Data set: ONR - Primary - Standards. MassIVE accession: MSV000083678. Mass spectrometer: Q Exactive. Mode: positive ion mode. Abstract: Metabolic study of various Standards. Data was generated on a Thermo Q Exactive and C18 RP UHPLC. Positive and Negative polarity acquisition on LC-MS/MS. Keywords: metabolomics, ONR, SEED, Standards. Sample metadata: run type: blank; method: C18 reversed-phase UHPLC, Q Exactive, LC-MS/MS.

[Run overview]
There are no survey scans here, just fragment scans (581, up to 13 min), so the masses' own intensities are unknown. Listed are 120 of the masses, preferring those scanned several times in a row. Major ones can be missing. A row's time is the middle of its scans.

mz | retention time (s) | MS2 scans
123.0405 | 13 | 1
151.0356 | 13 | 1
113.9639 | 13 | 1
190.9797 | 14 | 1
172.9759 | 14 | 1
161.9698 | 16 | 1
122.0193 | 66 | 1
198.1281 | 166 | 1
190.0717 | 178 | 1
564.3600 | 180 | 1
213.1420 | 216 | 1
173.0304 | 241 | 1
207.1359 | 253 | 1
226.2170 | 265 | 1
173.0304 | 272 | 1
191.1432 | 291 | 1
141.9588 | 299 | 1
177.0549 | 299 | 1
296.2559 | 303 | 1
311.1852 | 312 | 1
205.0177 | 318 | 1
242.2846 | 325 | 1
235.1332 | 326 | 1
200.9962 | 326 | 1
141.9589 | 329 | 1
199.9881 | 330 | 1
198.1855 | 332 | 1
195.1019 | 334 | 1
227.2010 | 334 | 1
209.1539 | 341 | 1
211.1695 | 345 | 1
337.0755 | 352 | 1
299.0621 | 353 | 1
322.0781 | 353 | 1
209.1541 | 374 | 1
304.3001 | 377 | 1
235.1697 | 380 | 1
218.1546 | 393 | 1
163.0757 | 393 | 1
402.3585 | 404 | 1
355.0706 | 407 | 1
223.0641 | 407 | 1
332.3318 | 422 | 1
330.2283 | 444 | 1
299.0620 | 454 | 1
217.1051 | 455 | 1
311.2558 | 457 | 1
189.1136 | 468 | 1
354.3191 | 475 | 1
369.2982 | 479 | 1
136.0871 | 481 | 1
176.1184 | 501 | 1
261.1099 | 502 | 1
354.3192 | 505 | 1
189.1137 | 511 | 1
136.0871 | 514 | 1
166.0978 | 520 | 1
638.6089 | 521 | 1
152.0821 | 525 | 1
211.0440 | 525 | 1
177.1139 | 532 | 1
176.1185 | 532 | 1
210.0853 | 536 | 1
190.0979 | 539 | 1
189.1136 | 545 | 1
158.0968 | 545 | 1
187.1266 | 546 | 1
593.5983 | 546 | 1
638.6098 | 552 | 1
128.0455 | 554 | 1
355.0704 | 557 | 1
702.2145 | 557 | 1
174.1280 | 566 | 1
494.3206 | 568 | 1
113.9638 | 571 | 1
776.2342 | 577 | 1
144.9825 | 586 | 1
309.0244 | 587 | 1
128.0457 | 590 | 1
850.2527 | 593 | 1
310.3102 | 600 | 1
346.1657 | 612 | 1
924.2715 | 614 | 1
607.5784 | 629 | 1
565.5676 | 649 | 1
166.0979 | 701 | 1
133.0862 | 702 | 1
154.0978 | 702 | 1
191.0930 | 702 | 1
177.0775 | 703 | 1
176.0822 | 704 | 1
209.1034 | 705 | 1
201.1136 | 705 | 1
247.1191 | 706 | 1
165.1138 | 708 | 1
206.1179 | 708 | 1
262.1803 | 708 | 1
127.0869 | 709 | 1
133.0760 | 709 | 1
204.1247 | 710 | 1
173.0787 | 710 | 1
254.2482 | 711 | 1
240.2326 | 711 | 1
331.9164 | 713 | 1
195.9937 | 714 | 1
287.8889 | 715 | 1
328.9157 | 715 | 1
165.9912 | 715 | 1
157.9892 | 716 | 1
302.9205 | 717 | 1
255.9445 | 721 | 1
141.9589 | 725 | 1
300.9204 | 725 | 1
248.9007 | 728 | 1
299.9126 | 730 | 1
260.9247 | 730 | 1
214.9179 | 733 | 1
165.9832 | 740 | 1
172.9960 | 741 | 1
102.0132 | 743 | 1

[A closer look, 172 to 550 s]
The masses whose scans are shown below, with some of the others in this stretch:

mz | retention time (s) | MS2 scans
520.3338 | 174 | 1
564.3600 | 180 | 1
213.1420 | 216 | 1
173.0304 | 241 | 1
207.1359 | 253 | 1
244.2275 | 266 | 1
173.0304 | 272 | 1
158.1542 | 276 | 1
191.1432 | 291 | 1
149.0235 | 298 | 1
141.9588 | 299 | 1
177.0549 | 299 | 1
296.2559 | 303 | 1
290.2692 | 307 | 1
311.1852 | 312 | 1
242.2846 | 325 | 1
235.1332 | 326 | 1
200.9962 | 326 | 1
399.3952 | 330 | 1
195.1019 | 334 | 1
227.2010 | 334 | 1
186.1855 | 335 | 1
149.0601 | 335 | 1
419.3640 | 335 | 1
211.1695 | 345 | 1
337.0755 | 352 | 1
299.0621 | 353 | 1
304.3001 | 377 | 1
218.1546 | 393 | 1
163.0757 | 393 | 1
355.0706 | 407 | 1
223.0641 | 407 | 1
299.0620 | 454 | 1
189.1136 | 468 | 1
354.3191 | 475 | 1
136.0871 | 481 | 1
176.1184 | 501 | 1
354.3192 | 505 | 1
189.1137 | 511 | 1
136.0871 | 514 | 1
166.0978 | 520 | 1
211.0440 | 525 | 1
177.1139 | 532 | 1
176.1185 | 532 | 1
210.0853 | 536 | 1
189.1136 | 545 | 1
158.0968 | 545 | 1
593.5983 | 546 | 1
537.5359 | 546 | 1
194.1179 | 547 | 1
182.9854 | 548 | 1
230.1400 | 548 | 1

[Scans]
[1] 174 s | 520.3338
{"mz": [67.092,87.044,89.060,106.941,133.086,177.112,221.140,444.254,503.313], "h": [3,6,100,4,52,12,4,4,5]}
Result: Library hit: undecaethylene glycol; C22H46O12; [M+NH4]+; O(CCOCCOCCO)CCOCCOCCOCCOCCOCCOCCOCCO.
Annotated peaks:
  87.044 = C4H7O2+
  89.060 = C4H9O2+
  133.086 = C6H13O3+
  177.112 = C8H17O4+

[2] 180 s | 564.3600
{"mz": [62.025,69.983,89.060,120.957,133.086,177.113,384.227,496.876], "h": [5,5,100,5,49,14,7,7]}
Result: C24H50O13, seen as [M+NH4]+; assigned to dodecaethylene glycol, OCCOCCOCCOCCOCCOCCOCCOCCOCCOCCOCCOCCO.
Candidates for C24H50O13 [M+NH4]+, with the chance of each:
  dodecaethylene glycol, OCCOCCOCCOCCOCCOCCOCCOCCOCCOCCOCCOCCO, p=0.94
  none of these, p=0.06
Annotated peaks:
  89.060 = C4H9O2+
  133.086 = C6H13O3+

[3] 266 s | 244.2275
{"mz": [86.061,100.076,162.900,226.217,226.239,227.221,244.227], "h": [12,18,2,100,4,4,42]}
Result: C14H30NO2+; most likely C14H29NO2 as [M+H]+. No structure assigned.
Annotated peaks:
  86.061 = C4H8NO+
  100.076 = C5H10NO+
  226.217 = C14H28NO+ loss of H2O
  244.227 = C14H30NO2+ precursor

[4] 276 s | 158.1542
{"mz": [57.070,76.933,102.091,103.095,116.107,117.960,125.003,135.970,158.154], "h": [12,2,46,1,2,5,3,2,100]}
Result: C9H20NO+; most likely C9H19NO as [M+H]+. No structure assigned.
Annotated peaks:
  57.070 = C4H9+
  102.091 = C5H12NO+ loss of C4H8
  158.154 = C9H20NO+ precursor

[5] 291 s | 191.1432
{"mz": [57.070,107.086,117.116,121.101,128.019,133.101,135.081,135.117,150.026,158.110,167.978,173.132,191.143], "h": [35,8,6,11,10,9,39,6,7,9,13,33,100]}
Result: The ion is C13H19O+.
Annotated peaks:
  57.070 = C4H9+
  107.086 = C8H11+ loss of C5H8O
  121.101 = C9H13+ loss of C4H6O
  133.101 = C10H13+ loss of C3H6O
  135.081 = C9H11O+ loss of C4H8
  135.117 = C10H15+ loss of C3H4O
  158.110 = C12H14+•
  173.132 = C13H17+ loss of H2O
  191.143 = C13H19O+ precursor

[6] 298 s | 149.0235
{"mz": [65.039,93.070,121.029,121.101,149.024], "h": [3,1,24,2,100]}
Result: The ion is C8H5O3+. May be an in-source fragment.
Annotated peaks:
  65.039 = C5H5+ loss of C3O3
  121.029 = C7H5O2+ loss of CO
  149.024 = C8H5O3+ precursor

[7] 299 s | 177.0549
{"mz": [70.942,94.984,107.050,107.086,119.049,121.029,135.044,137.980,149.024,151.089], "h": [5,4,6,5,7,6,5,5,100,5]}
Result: The ion is C10H9O3+.
Annotated peaks:
  107.050 = C7H7O+ loss of C3H2O2
  119.049 = C8H7O+ loss of C2H2O2
  121.029 = C7H5O2+ loss of C3H4O
  135.044 = C8H7O2+ loss of C2H2O
  149.024 = C8H5O3+ loss of C2H4

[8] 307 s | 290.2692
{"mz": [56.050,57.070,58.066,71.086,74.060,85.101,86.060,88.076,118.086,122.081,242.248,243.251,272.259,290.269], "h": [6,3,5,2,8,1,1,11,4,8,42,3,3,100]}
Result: The ion is C16H36NO3+.
Annotated peaks:
  56.050 = C3H6N+
  57.070 = C4H9+
  58.066 = C3H8N+
  71.086 = C5H11+
  74.060 = C3H8NO+
  88.076 = C4H10NO+
  118.086 = C5H12NO2+
  122.081 = C4H12NO3+
  242.248 = C15H32NO+ loss of CH4O2
  272.259 = C16H34NO2+ loss of H2O
  290.269 = C16H36NO3+ precursor

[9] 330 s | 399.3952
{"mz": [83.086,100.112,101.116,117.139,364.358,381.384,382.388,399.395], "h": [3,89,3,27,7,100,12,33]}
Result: C24H51N2O2+; most likely C24H50N2O2 as [M+H]+. No structure assigned. Likely class: Fatty Acyls.
Annotated peaks:
  100.112 = C6H14N+
  117.139 = C6H17N2+
  364.358 = C24H46NO+ loss of H2O + NH3
  381.384 = C24H49N2O+ loss of H2O
  399.395 = C24H51N2O2+ precursor

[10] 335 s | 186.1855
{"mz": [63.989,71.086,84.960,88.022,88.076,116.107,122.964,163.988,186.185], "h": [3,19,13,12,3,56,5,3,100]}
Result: C11H24NO+; most likely C11H23NO as [M+H]+. No structure assigned.
Candidates for C11H23NO [M+H]+, with the chance of each:
  CCC(C)CNC(=O)C(C)C(C)C (in silico), p=0.12
  N-[(2S)-2-methylbutyl]hexanamide, CCCCCC(=O)NCC(C)CC, p=0.08
  3-methyl-N-(2-methylbutyl)pentanamide, CCC(C)CNC(=O)CC(C)CC, p=0.08
  N-pentylhexanamide, CCCCCNC(=O)CCCCC, p=0.07
  none of these, p=0.65
Annotated peaks:
  71.086 = C5H11+
  88.076 = C4H10NO+ loss of C7H14
  116.107 = C6H14NO+ loss of C5H10
  186.185 = C11H24NO+ precursor

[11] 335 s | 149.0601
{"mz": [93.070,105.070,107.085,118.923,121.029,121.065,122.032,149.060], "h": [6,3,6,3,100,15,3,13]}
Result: The ion is C9H9O2+.
Annotated peaks:
  93.070 = C7H9+ loss of C2O2
  121.029 = C7H5O2+ loss of C2H4
  121.065 = C8H9O+ loss of CO
  149.060 = C9H9O2+ precursor

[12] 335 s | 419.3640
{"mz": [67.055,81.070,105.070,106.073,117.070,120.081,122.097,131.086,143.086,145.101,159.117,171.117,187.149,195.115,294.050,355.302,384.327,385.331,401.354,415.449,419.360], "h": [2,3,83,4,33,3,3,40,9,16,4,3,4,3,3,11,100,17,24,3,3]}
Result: C26H47N2O2+; most likely C26H46N2O2 as [M+H]+. No structure assigned.
Annotated peaks:
  105.070 = C8H9+
  117.070 = C9H9+
  131.086 = C10H11+
  143.086 = C11H11+
  145.101 = C11H13+
  159.117 = C12H15+
  355.302 = C25H39O+
  384.327 = C26H42NO+ loss of H2O + NH3
  401.354 = C26H45N2O+ loss of H2O
  419.360 = C26H47N2O2+ precursor

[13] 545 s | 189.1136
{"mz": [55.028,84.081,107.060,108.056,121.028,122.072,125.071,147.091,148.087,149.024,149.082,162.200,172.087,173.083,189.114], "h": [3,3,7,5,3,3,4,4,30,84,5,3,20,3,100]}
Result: The ion is C10H13N4+.

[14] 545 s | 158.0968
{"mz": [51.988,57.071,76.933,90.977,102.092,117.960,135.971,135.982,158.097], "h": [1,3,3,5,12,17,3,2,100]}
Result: Reads as inorganic or metal-containing ion. A better scan would help confirm this.

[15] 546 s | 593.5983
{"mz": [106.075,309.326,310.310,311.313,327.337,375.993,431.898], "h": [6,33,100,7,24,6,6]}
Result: Likely CCCCCCCCCCCCCCCCCC(=O)NCCNC(=O)CCCCCCCCCCCCCCCCC or a close isomer (C38H76N2O2, [M+H]+).
Annotated peaks:
  309.326 = C20H41N2+
  310.310 = C20H40NO+
  327.337 = C20H43N2O+

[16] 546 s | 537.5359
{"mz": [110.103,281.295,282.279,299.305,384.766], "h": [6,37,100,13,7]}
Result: Likely N-[2-(hexadecanoylamino)ethyl]hexadecanamide, CCCCCCCCCCCCCCCC(=O)NCCNC(=O)CCCCCCCCCCCCCCC or a close isomer (C34H68N2O2, [M+H]+). Likely class: Fatty Acyls.
Annotated peaks:
  281.295 = C18H37N2+
  282.279 = C18H36NO+
  299.305 = C18H39N2O+

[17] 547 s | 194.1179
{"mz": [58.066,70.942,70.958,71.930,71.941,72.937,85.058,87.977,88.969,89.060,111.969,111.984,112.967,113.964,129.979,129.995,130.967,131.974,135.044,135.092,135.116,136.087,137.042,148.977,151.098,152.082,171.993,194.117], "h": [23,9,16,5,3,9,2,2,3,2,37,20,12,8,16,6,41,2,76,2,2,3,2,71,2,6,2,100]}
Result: C11H16NO2+; most likely C11H16NO2 as [M]+. No structure assigned. Much of the strong signal is not assigned to this ion.

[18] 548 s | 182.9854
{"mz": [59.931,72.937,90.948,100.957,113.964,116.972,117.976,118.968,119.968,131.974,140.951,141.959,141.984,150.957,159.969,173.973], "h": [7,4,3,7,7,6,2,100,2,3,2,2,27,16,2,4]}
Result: Reads as inorganic or metal-containing ion.

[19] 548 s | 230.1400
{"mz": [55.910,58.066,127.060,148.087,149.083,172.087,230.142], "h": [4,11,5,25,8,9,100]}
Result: No formula scored well. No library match.

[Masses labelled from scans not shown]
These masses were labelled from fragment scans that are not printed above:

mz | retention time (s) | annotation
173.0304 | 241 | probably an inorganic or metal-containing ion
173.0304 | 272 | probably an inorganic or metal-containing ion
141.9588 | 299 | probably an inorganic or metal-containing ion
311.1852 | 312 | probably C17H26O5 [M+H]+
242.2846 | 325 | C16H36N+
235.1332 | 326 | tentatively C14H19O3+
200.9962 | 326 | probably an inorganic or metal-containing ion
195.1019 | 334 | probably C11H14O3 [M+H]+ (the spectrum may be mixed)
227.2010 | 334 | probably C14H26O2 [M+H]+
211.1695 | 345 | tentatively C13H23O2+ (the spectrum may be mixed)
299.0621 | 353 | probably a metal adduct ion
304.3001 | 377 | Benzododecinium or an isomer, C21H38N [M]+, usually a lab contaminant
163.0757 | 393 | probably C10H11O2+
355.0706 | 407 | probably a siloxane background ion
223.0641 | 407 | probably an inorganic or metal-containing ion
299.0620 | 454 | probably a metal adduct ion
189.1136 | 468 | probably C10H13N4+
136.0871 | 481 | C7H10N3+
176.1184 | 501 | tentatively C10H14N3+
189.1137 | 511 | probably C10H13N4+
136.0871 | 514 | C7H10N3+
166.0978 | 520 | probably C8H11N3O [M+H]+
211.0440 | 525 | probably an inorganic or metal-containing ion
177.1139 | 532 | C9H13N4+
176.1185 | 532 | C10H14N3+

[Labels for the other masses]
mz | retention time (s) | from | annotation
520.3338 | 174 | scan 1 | putatively undecaethylene glycol, C22H46O12 [M+NH4]+, usually a lab contaminant
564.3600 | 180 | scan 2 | dodecaethylene glycol, C24H50O13 [M+NH4]+, usually a lab contaminant
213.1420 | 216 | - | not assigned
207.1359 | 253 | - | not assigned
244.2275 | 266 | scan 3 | probably C14H29NO2 [M+H]+
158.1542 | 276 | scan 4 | probably C9H19NO [M+H]+
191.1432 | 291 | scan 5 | C13H19O+
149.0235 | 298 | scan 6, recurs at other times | C8H5O3+ (perhaps background, or a peak's tail)
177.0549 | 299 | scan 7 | C10H9O3+
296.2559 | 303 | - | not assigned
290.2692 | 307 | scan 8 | C16H36NO3+
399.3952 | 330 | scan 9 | probably C24H50N2O2 [M+H]+
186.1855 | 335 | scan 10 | probably C11H23NO [M+H]+
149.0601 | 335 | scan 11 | C9H9O2+
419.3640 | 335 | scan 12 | probably C26H46N2O2 [M+H]+
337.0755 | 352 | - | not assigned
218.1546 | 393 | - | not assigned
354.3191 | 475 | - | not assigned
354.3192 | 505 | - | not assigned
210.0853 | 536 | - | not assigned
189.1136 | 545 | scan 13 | probably C10H13N4+
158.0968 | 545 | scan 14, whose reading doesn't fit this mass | not assigned
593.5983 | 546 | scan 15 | likely CCCCCCCCCCCCCCCCCC(=O)NCCNC(=O)CCCCCCCCCCCCCCCCC or an isomer, C38H76N2O2 [M+H]+, usually a lab contaminant
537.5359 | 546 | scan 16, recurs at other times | likely N-[2-(hexadecanoylamino)ethyl]hexadecanamide or an isomer, C34H68N2O2 [M+H]+, usually a lab contaminant (perhaps background, or a peak's tail)
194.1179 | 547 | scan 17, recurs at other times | probably C11H16NO2 [M]+ (the spectrum may be mixed) (perhaps background, or a peak's tail)
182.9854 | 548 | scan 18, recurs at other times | probably an inorganic or metal-containing ion (perhaps background, or a peak's tail)
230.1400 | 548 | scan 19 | not assigned